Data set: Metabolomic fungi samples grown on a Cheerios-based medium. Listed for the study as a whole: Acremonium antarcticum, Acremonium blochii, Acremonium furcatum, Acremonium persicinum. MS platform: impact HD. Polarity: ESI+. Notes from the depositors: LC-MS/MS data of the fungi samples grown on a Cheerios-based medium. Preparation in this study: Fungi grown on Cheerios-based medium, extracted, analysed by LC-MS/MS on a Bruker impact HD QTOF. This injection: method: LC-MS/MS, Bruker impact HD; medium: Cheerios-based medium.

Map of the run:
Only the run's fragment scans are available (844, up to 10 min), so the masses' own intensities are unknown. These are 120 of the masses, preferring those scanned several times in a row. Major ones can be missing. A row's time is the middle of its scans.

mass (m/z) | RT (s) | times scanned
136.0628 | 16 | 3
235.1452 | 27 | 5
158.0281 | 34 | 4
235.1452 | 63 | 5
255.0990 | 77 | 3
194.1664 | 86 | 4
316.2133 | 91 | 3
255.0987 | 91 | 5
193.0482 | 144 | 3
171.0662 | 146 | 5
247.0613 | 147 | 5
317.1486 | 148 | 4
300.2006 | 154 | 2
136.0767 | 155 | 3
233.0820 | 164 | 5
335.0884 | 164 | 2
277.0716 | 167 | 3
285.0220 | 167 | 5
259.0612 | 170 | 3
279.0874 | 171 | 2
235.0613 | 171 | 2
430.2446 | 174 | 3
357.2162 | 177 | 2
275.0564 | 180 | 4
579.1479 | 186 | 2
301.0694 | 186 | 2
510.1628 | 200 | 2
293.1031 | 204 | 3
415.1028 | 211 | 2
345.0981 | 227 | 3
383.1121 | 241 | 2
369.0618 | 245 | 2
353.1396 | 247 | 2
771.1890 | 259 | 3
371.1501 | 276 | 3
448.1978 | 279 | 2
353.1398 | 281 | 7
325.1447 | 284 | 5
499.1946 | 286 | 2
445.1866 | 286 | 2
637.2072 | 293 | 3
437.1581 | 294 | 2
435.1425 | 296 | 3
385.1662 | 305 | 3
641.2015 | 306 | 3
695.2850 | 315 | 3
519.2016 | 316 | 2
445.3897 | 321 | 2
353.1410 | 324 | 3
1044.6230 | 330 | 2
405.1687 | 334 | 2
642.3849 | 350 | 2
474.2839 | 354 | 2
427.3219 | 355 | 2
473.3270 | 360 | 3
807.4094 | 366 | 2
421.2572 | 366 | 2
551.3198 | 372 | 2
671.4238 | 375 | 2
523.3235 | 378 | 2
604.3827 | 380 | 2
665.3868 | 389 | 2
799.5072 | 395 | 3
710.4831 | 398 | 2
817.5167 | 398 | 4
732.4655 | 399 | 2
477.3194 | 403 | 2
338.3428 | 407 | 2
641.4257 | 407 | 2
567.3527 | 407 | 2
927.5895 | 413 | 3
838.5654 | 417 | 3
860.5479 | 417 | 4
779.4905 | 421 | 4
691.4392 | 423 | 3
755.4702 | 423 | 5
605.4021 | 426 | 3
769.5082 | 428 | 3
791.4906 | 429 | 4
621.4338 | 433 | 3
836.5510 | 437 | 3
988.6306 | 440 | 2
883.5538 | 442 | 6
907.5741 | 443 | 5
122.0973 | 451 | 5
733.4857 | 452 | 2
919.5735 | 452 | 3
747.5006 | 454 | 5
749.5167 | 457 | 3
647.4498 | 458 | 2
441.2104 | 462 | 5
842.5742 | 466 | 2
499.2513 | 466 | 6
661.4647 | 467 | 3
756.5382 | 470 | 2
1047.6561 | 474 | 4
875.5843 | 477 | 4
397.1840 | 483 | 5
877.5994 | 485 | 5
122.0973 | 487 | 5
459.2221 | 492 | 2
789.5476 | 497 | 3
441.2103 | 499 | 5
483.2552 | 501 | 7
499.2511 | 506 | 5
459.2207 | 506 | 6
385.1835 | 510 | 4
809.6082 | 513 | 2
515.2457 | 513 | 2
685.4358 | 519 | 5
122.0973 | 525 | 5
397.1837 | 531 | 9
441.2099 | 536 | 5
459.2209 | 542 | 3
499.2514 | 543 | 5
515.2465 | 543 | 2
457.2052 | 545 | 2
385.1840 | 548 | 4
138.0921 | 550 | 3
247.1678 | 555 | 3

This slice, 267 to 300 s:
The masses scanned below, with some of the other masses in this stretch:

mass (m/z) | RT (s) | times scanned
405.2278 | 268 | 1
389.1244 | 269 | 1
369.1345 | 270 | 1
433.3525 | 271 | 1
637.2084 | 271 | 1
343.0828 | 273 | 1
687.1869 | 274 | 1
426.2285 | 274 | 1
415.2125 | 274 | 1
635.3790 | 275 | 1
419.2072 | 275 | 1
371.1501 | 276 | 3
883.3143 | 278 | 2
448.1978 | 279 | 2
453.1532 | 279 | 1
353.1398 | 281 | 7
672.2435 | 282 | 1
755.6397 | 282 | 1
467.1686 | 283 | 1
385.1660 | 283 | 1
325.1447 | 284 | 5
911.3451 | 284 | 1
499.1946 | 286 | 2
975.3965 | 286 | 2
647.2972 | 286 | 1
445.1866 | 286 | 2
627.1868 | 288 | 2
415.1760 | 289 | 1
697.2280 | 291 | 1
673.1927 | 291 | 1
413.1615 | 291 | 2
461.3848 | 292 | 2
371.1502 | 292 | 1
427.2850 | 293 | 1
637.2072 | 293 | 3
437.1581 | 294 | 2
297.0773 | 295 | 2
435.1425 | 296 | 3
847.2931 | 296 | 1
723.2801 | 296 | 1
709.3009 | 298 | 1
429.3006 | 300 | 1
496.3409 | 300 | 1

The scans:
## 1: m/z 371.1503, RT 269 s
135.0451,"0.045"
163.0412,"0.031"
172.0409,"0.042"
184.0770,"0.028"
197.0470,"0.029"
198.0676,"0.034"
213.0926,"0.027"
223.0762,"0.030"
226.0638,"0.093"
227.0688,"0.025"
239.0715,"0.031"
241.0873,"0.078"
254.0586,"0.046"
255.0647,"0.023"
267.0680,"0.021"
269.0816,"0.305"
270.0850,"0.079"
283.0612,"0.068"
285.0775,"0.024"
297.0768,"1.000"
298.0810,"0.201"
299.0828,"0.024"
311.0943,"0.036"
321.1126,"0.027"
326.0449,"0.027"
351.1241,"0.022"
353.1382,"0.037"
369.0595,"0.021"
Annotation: Likely formula C21H22O6 ([M+H]+, ion C21H23O6+).
Fragment ions:
- 135.0451: C8H7O2+
- 241.0873: C15H13O3+
- 269.0816: C16H13O4+
- 283.0612: C16H11O5+ (C5H12O lost)
- 297.0768: C17H13O5+ (C4H10O lost)
Possible structures for C21H22O6 [M+H]+ (probability):
- COc1cc2c(c(O)c1CC(O)C(C)C)C(=O)c1c(O)cc(C)cc1C2=O 0.16
- Lespeflorin F2, COc1cc2c(CO)c(-c3ccc(O)cc3O)oc2c(CC=C(C)C)c1O 0.05
- none of these 0.79

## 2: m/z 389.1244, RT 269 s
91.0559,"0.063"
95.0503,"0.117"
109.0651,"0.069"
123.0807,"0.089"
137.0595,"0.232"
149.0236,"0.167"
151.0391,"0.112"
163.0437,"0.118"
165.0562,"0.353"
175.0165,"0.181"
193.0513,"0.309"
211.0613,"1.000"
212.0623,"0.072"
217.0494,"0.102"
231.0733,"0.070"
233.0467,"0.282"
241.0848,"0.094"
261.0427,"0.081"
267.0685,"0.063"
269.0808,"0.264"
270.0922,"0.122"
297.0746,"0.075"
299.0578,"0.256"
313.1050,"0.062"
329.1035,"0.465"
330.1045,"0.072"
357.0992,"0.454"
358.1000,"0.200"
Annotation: Level 3: C20H20O8 | [M+H]+ | 3-O-methylfunicone or isomer | CC=Cc1occ(C(=O)c2c(OC)cc(OC)cc2C(=O)OC)c(=O)c1OC. Compound class: Organic oxygen compounds > Organooxygen compounds.
Fragment ions:
- 91.0559: C7H7+
- 95.0503: C6H7O+
- 109.0651: C7H9O+
- 137.0595: C8H9O2+
- 151.0391: C8H7O3+
- 165.0562: C9H9O3+
- 193.0513: C10H9O4+
- 211.0613: C10H11O5+
- 217.0494: C12H9O4+
- 233.0467: C12H9O5+
- 261.0427: C13H9O6+
- 269.0808: C16H13O4+
- 297.0746: C17H13O5+ (C3H8O3 lost)
- 299.0578: C16H11O6+ (C4H10O2 lost)
- 329.1035: C18H17O6+ (C2H4O2 lost)
- 357.0992: C19H17O7+ (CH4O lost)

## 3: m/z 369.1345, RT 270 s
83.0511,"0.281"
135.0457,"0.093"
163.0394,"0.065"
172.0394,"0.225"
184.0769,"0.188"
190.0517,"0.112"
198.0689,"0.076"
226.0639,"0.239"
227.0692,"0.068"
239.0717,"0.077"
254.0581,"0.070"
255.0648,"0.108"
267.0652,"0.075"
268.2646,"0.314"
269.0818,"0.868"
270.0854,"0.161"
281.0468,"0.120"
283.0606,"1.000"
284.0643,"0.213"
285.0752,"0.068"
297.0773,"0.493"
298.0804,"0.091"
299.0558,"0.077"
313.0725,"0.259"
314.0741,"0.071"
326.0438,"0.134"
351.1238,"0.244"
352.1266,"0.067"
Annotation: Likely formula C21H20O6 ([M+H]+, ion C21H21O6+).
Fragment ions:
- 83.0511: C5H7O+
- 135.0457: C8H7O2+
- 163.0394: C9H7O3+
- 239.0717: C15H11O3+
- 255.0648: C15H11O4+
- 267.0652: C16H11O4+
- 269.0818: C16H13O4+
- 281.0468: C16H9O5+ (C5H12O lost)
- 283.0606: C16H11O5+ (C5H10O lost)
- 285.0752: C16H13O5+ (C5H8O lost)
- 297.0773: C17H13O5+ (C4H8O lost)
- 299.0558: C16H11O6+ (C5H10 lost)
- 313.0725: C17H13O6+ (C4H8 lost)
- 351.1238: C21H19O5+ (H2O lost)

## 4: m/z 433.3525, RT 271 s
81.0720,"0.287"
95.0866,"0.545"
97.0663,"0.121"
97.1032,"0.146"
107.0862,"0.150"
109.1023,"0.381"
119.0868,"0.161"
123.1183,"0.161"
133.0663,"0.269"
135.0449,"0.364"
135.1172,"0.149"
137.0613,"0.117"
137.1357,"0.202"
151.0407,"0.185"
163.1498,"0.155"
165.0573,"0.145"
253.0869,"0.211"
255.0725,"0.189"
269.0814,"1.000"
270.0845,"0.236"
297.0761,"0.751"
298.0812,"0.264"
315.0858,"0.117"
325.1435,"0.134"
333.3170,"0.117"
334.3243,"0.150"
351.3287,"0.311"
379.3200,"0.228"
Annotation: Likely formula C24H48O6 ([M+H]+, ion C24H49O6+). A better scan would help confirm this.
Fragment ions:
- 81.0720: C6H9+
- 95.0866: C7H11+
- 97.0663: C6H9O+
- 97.1032: C7H13+
- 107.0862: C8H11+
- 109.1023: C8H13+
- 119.0868: C9H11+
- 123.1183: C9H15+
- 133.0663: C9H9O+
- 135.0449: C8H7O2+
- 135.1172: C10H15+
- 137.0613: C8H9O2+
- 163.1498: C12H19+
- 333.3170: C23H41O+
- 351.3287: C23H43O2+
- 379.3200: C24H43O3+ (3 H2O lost)

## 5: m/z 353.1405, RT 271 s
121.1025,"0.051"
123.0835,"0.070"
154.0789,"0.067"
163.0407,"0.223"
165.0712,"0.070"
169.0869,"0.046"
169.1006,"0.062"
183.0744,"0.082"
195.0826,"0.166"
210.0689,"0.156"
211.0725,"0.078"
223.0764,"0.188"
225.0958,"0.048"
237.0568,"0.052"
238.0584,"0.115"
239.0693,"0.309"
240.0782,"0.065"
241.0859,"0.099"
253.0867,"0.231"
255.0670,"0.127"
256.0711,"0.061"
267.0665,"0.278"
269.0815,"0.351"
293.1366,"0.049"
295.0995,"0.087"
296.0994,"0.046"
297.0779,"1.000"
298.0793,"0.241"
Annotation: The ion is C21H21O5+.
Fragment ions:
- 121.1025: C9H13+
- 163.0407: C9H7O3+
- 165.0712: C13H9+
- 169.0869: C9H13O3+
- 169.1006: C13H13+
- 195.0826: C14H11O+
- 223.0764: C15H11O2+
- 237.0568: C15H9O3+
- 239.0693: C15H11O3+
- 241.0859: C15H13O3+
- 253.0867: C16H13O3+
- 255.0670: C15H11O4+ (C6H10O lost)
- 267.0665: C16H11O4+ (C5H10O lost)
- 269.0815: C16H13O4+ (C5H8O lost)
- 295.0995: C18H15O4+ (C3H6O lost)
- 297.0779: C17H13O5+ (C4H8 lost)

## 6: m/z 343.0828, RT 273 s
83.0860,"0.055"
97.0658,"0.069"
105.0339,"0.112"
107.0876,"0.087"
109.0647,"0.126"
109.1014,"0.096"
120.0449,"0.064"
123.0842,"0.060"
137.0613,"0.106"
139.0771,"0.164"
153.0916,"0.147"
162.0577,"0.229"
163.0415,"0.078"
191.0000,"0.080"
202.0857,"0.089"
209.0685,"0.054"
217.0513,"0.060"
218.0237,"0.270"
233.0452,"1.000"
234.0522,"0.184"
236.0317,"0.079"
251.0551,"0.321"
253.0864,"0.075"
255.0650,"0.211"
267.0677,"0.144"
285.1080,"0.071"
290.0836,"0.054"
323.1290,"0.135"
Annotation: Small ions: 107.0876 C8H11+, 83.0860 C6H11+. No formula scored well. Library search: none.

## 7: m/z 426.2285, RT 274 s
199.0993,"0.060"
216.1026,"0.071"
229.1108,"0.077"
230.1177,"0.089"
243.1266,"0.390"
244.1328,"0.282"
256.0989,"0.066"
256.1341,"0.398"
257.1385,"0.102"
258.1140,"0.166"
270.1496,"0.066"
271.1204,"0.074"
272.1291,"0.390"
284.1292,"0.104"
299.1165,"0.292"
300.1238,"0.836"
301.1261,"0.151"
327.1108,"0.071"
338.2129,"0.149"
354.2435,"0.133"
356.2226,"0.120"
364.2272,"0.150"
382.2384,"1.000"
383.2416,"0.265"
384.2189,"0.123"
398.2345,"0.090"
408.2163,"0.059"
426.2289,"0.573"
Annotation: [M+H]+ of C25H31NO5; best candidate, uncertain: 7-(2-hydroxyethyl)-monascorubramine, CC=CC1=CC2=CC3=C(C(=O)CCCCCCC)C(=O)OC3(C)C(=O)C2=CN1CCO.
Fragment ions:
- 199.0993: C10H15O4+
- 216.1026: C13H14NO2+
- 229.1108: C11H17O5+
- 230.1177: C14H16NO2+
- 243.1266: C12H19O5+
- 256.0989: C15H14NO3+
- 256.1341: C16H18NO2+
- 258.1140: C15H16NO3+
- 270.1496: C17H20NO2+
- 272.1291: C16H18NO3+
- 284.1292: C17H18NO3+
- 300.1238: C17H18NO4+
- 338.2129: C22H28NO2+ (C3H4O3 lost)
- 354.2435: C23H32NO2+ (C2O3 lost)
- 356.2226: C22H30NO3+ (C3H2O2 lost)
- 382.2384: C24H32NO3+ (CO2 lost)
- 384.2189: C23H30NO4+ (C2H2O lost)
- 398.2345: C24H32NO4+ (CO lost)
- 408.2163: C25H30NO4+ (H2O lost)
- 426.2289: C25H32NO5+ precursor
Possible structures for C25H31NO5 [M+H]+ (probability):
- 7-(2-hydroxyethyl)-monascorubramine, CC=CC1=CC2=CC3=C(C(=O)CCCCCCC)C(=O)OC3(C)C(=O)C2=CN1CCO 0.58
- none of these 0.42

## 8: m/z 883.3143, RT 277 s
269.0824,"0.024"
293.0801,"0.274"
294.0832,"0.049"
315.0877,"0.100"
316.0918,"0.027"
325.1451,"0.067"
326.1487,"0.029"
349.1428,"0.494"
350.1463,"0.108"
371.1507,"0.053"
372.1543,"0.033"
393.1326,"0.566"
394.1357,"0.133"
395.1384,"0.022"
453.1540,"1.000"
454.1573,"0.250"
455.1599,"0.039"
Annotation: Likely formula C23H26O8 ([2M+Na]+, ion C46H52NaO16+). Another ion of the same compound would help confirm this.

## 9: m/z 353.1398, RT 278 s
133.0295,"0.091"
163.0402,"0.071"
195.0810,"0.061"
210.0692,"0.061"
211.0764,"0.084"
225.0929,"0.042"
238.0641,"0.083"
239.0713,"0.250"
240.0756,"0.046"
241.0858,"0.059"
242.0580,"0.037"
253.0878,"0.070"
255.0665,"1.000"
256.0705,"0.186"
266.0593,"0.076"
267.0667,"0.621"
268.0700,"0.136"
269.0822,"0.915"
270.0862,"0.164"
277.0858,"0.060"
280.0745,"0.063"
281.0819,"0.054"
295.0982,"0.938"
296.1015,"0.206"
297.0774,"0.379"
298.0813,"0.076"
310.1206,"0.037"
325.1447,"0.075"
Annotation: The ion is C21H21O5+.
Fragment ions:
- 133.0295: C8H5O2+
- 163.0402: C9H7O3+
- 195.0810: C14H11O+
- 211.0764: C14H11O2+
- 225.0929: C15H13O2+
- 239.0713: C15H11O3+
- 241.0858: C15H13O3+
- 253.0878: C16H13O3+
- 255.0665: C15H11O4+ (C6H10O lost)
- 267.0667: C16H11O4+ (C5H10O lost)
- 269.0822: C16H13O4+ (C5H8O lost)
- 277.0858: C18H13O3+ (C3H8O2 lost)
- 281.0819: C17H13O4+ (C4H8O lost)
- 295.0982: C18H15O4+ (C3H6O lost)
- 297.0774: C17H13O5+ (C4H8 lost)
- 325.1447: C20H21O4+ (CO lost)

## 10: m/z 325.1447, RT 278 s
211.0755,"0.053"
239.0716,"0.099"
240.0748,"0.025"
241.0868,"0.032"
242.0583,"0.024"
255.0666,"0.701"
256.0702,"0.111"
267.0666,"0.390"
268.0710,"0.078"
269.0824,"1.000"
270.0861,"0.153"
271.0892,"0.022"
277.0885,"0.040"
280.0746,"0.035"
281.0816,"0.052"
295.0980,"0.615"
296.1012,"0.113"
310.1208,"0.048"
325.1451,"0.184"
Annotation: Likely formula C20H20O4 ([M+H]+, ion C20H21O4+). Likely class: Benzopyrans.
Fragment ions:
- 211.0755: C14H11O2+
- 239.0716: C15H11O3+ (C5H10O lost)
- 255.0666: C15H11O4+ (C5H10 lost)
- 267.0666: C16H11O4+ (C4H10 lost)
- 269.0824: C16H13O4+ (C4H8 lost)
- 277.0885: C18H13O3+
- 281.0816: C17H13O4+ (C3H8 lost)
- 295.0980: C18H15O4+ (C2H6 lost)
- 325.1451: C20H21O4+ precursor

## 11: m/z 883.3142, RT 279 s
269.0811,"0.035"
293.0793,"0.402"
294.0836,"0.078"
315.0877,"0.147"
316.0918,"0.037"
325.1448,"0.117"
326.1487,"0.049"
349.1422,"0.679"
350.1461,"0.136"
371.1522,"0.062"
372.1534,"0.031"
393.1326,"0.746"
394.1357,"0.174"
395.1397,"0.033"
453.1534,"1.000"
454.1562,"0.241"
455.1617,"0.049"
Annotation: Likely formula C23H26O8 ([2M+Na]+, ion C46H52NaO16+). Another ion of the same compound would help confirm this.
Fragment ions:
- 293.0793: C16H14NaO4+

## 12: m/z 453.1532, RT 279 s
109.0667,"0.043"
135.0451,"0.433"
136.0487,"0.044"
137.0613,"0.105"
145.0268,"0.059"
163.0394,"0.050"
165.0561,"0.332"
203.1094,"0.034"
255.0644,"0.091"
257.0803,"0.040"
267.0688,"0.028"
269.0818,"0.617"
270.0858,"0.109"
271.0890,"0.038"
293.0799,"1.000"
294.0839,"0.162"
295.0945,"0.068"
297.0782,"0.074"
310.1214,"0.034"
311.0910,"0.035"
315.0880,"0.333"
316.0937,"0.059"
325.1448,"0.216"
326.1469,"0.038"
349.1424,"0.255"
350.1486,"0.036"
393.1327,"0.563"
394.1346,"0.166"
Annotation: Appears at about the same time as scan 8, and the two masses fit one molecule, C23H26O8, as [2M+Na]+ there and [M+Na]+ here. Tentatively Tenellic acid C, COc1c(C(CC(C)C)OC(C)=O)ccc(Oc2c(O)cc(C)cc2C=O)c1C(=O)O or a related isomer (C23H26O8, [M+Na]+).
Fragment ions:
- 109.0667: C7H9O+
- 135.0451: C8H7O2+
- 137.0613: C8H9O2+
- 145.0268: C7H6NaO2+
- 165.0561: C9H9O3+
- 295.0945: C16H16NaO4+
- 393.1327: C21H22NaO6+ (C2H4O2 lost)
Possible structures for C23H26O8 [M+Na]+ (probability):
- Tenellic acid C, COc1c(C(CC(C)C)OC(C)=O)ccc(Oc2c(O)cc(C)cc2C=O)c1C(=O)O 0.40
- none of these 0.60

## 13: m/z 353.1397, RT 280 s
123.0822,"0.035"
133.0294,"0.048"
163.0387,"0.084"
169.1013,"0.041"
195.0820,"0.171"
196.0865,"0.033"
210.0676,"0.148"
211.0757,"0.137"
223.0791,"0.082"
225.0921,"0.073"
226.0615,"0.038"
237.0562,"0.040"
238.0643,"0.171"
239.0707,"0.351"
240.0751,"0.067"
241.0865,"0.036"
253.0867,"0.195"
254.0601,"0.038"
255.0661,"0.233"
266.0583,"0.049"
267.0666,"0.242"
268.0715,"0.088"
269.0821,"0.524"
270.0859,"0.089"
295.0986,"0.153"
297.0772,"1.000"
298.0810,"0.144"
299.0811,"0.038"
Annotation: The ion is C21H21O5+.
Fragment ions:
- 133.0294: C8H5O2+
- 163.0387: C9H7O3+
- 169.1013: C13H13+
- 195.0820: C14H11O+
- 211.0757: C14H11O2+
- 223.0791: C15H11O2+
- 225.0921: C15H13O2+
- 239.0707: C15H11O3+
- 253.0867: C16H13O3+
- 255.0661: C15H11O4+ (C6H10O lost)
- 267.0666: C16H11O4+ (C5H10O lost)
- 269.0821: C16H13O4+ (C5H8O lost)
- 295.0986: C18H15O4+ (C3H6O lost)
- 297.0772: C17H13O5+ (C4H8 lost)

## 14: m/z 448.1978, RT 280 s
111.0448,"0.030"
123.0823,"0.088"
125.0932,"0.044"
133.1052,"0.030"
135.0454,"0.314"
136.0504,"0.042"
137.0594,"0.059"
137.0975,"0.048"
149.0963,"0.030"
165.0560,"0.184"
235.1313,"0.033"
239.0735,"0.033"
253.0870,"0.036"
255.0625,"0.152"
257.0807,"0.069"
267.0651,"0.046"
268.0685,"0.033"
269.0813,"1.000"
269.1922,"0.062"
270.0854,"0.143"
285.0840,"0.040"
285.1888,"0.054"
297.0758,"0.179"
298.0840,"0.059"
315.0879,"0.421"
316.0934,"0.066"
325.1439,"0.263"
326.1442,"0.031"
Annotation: Elutes with scan 12, and together they fit one molecule, C23H26O8, as [M+Na]+ there and [M+NH4]+ here. That would make the ion C23H30NO8+.
Fragment ions:
- 123.0823: C8H11O+
- 135.0454: C8H7O2+
- 137.0594: C8H9O2+
- 137.0975: C9H13O+
- 165.0560: C9H9O3+
- 257.0807: C15H13O4+
- 269.0813: C16H13O4+
- 269.1922: C19H25O+
- 285.1888: C19H25O2+
- 315.0879: C17H15O6+
- 325.1439: C20H21O4+
Possible structures for C23H26O8 [M+NH4]+ (probability):
- Tenellic acid C, COc1c(C(CC(C)C)OC(C)=O)ccc(Oc2c(O)cc(C)cc2C=O)c1C(=O)O 0.18
- none of these 0.82

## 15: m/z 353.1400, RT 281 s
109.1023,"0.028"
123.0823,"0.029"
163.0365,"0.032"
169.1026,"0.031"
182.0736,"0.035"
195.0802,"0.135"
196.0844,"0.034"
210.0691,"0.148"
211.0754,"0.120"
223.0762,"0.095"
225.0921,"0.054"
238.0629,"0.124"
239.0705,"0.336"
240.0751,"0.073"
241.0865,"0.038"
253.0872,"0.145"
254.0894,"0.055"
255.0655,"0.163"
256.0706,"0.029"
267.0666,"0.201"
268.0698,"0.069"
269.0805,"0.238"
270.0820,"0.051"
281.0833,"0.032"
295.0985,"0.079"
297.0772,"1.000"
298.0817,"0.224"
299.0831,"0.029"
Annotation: The ion is C21H21O5+.
Fragment ions:
- 195.0802: C14H11O+
- 211.0754: C14H11O2+
- 223.0762: C15H11O2+
- 225.0921: C15H13O2+
- 239.0705: C15H11O3+
- 253.0872: C16H13O3+
- 255.0655: C15H11O4+ (C6H10O lost)
- 267.0666: C16H11O4+ (C5H10O lost)
- 269.0805: C16H13O4+ (C5H8O lost)
- 295.0985: C18H15O4+ (C3H6O lost)
- 297.0772: C17H13O5+ (C4H8 lost)

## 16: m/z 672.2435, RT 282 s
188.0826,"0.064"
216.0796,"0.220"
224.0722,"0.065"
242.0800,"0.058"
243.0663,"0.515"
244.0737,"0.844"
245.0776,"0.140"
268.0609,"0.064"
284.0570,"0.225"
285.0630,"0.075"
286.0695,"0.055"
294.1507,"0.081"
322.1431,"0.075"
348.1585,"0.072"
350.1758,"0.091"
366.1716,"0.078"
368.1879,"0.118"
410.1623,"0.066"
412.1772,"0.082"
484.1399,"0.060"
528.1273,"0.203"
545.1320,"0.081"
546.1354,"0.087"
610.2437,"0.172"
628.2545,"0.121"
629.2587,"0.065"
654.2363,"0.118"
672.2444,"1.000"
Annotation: Neutral losses: H2O to 654.2363, CO2 to 628.2545. Formula candidates: C26H42NO19+ 0.26; C32H38N3O13+ 0.13; C25H42N3O18+ 0.09. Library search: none.

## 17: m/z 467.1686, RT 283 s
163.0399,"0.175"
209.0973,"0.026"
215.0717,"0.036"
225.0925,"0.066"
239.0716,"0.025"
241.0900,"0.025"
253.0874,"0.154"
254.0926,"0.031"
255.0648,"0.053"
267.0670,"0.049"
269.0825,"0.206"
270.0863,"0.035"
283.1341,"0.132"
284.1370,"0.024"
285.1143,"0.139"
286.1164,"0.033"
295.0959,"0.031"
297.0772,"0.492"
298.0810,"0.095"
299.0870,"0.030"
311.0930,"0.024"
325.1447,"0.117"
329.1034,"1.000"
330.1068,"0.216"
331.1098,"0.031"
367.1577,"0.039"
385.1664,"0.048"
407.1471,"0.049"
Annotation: Likely formula C24H28O8 ([M+Na]+, ion C24H28NaO8+). Another ion of the same compound would help confirm this.
Fragment ions:
- 163.0399: C9H7O3+
- 407.1471: C22H24NaO6+ (C2H4O2 lost)

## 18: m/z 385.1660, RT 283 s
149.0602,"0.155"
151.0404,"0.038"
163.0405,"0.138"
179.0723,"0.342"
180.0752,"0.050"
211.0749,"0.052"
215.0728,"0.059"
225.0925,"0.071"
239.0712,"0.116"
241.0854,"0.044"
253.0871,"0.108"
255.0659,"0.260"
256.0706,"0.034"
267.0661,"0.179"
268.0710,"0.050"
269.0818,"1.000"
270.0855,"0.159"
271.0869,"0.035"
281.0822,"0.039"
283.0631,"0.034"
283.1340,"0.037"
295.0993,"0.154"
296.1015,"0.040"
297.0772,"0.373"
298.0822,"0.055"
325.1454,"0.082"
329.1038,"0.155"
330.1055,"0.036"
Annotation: Tentative composition C22H25O6+.
Fragment ions:
- 149.0602: C9H9O2+
- 163.0405: C9H7O3+
- 179.0723: C10H11O3+
- 211.0749: C14H11O2+
- 215.0728: C13H11O3+
- 225.0925: C15H13O2+
- 239.0712: C15H11O3+
- 241.0854: C15H13O3+
- 253.0871: C16H13O3+
- 255.0659: C15H11O4+
- 267.0661: C16H11O4+
- 269.0818: C16H13O4+
- 295.0993: C18H15O4+ (C4H10O2 lost)
- 297.0772: C17H13O5+ (C5H12O lost)
- 325.1454: C20H21O4+ (C2H4O2 lost)
- 329.1038: C18H17O6+ (C4H8 lost)

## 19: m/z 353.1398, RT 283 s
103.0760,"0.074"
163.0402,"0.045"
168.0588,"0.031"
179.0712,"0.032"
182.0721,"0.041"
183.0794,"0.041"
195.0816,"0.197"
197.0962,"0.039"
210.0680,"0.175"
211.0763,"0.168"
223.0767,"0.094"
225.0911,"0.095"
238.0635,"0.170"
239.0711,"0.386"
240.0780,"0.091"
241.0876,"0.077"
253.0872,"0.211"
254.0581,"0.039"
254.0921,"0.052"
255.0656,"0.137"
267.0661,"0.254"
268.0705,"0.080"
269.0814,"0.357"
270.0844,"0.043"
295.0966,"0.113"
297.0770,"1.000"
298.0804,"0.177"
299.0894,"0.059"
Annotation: The ion is C21H21O5+.
Fragment ions:
- 103.0760: C5H11O2+
- 163.0402: C9H7O3+
- 195.0816: C14H11O+
- 211.0763: C14H11O2+
- 223.0767: C15H11O2+
- 225.0911: C15H13O2+
- 239.0711: C15H11O3+
- 241.0876: C15H13O3+
- 253.0872: C16H13O3+
- 255.0656: C15H11O4+ (C6H10O lost)
- 267.0661: C16H11O4+ (C5H10O lost)
- 269.0814: C16H13O4+ (C5H8O lost)
- 295.0966: C18H15O4+ (C3H6O lost)
- 297.0770: C17H13O5+ (C4H8 lost)

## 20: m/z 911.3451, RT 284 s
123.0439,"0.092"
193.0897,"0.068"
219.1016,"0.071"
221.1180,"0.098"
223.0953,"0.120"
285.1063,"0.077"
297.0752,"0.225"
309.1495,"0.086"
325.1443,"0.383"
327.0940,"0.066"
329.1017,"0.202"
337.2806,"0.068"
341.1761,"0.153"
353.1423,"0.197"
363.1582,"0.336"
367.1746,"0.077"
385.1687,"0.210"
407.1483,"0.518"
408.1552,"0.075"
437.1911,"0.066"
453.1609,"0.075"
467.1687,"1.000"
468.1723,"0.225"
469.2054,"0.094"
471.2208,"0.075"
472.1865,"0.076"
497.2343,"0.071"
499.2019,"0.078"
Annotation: Appears at about the same time as scan 17, and the two masses fit one molecule, C24H28O8, as [M+Na]+ there and [2M+Na]+ here. That would make the ion C48H56NaO16+.
Fragment ions:
- 223.0953: C10H16NaO4+

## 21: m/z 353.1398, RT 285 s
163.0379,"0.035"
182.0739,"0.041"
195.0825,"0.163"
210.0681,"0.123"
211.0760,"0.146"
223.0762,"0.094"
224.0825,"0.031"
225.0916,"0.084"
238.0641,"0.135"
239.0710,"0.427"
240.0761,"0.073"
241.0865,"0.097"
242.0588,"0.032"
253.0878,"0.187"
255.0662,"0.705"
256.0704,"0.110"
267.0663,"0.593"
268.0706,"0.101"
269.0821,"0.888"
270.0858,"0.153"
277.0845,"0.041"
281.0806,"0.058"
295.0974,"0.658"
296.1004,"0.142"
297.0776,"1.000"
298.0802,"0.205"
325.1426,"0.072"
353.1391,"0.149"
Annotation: The ion is C21H21O5+.
Fragment ions:
- 195.0825: C14H11O+
- 211.0760: C14H11O2+
- 223.0762: C15H11O2+
- 225.0916: C15H13O2+
- 239.0710: C15H11O3+
- 241.0865: C15H13O3+
- 253.0878: C16H13O3+
- 255.0662: C15H11O4+ (C6H10O lost)
- 267.0663: C16H11O4+ (C5H10O lost)
- 269.0821: C16H13O4+ (C5H8O lost)
- 281.0806: C17H13O4+ (C4H8O lost)
- 295.0974: C18H15O4+ (C3H6O lost)
- 297.0776: C17H13O5+ (C4H8 lost)
- 325.1426: C20H21O4+ (CO lost)
- 353.1391: C21H21O5+ precursor

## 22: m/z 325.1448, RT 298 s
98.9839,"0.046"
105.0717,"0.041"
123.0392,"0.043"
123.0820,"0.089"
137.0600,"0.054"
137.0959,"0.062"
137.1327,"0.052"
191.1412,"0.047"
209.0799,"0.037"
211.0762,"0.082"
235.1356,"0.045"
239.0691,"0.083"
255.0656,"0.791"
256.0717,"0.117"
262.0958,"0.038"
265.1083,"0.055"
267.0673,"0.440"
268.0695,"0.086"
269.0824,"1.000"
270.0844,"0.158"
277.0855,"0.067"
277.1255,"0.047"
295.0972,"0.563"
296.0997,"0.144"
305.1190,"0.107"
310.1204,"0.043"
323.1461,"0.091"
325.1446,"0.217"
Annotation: Likely formula C20H20O4 ([M+H]+, ion C20H21O4+). Likely class: Benzopyrans.
Fragment ions:
- 105.0717: C8H9+
- 123.0820: C8H11O+
- 137.0600: C8H9O2+
- 137.0959: C9H13O+
- 211.0762: C14H11O2+
- 255.0656: C15H11O4+ (C5H10 lost)
- 267.0673: C16H11O4+ (C4H10 lost)
- 269.0824: C16H13O4+ (C4H8 lost)
- 277.0855: C18H13O3+
- 277.1255: C19H17O2+ (CH4O2 lost)
- 295.0972: C18H15O4+ (C2H6 lost)
- 325.1446: C20H21O4+ precursor

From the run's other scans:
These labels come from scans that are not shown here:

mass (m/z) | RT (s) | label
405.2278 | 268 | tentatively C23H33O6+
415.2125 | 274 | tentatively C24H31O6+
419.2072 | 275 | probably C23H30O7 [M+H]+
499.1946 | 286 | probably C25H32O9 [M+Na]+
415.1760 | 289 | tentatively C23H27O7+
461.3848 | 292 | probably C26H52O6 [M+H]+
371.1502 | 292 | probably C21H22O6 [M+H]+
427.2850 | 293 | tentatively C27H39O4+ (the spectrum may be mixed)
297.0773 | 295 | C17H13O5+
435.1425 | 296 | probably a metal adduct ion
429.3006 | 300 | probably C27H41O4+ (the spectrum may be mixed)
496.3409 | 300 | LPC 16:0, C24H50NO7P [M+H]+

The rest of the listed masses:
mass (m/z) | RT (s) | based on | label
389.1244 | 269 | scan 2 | tentatively 3-O-methylfunicone or an isomer, C20H20O8 [M+H]+
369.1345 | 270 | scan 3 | probably C21H20O6 [M+H]+
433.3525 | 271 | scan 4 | probably C24H48O6 [M+H]+
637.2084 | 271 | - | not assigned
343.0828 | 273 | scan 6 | not assigned
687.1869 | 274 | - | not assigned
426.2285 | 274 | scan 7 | tentatively 7-(2-hydroxyethyl)-monascorubramine, C25H31NO5 [M+H]+
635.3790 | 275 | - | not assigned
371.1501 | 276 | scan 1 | probably C21H22O6 [M+H]+
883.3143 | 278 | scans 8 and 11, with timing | probably [2M+Na]+ of the molecule that gives 453.1532 (tentatively Tenellic acid C or an isomer)
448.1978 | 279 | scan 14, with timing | probably [M+NH4]+ of the molecule that gives 453.1532 (tentatively Tenellic acid C or an isomer)
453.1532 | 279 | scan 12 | tentatively Tenellic acid C or an isomer, C23H26O8 [M+Na]+
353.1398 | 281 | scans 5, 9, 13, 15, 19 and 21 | C21H21O5+
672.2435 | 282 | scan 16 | not assigned
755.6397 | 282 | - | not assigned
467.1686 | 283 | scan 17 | probably C24H28O8 [M+Na]+
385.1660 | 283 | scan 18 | tentatively C22H25O6+
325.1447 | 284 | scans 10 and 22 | probably C20H20O4 [M+H]+
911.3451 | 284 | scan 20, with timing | probably [2M+Na]+ of the molecule that gives 467.1686 (C24H28O8)
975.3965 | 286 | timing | probably [2M+Na]+ of the molecule that gives 499.1946 (C25H32O9)
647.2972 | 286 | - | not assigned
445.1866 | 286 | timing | probably [M+H]+ of the molecule that gives 467.1686 (C24H28O8)
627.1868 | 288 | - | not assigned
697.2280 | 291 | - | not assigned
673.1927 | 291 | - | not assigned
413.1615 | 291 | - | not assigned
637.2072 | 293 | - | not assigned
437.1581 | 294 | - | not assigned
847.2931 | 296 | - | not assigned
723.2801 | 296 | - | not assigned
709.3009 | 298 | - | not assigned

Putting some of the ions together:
- At 279 s, 3 masses probably come from one molecule, tentatively Tenellic acid C or an isomer (C23H26O8): 453.1532 [M+Na]+, 448.1978 [M+NH4]+ and 883.3143 [2M+Na]+.
- At 283 s, 3 masses probably come from one molecule, C24H28O8: 467.1686 [M+Na]+, 445.1866 [M+H]+ and 911.3451 [2M+Na]+.
- At 286 s, 2 masses probably come from one molecule, C25H32O9: 499.1946 [M+Na]+ and 975.3965 [2M+Na]+.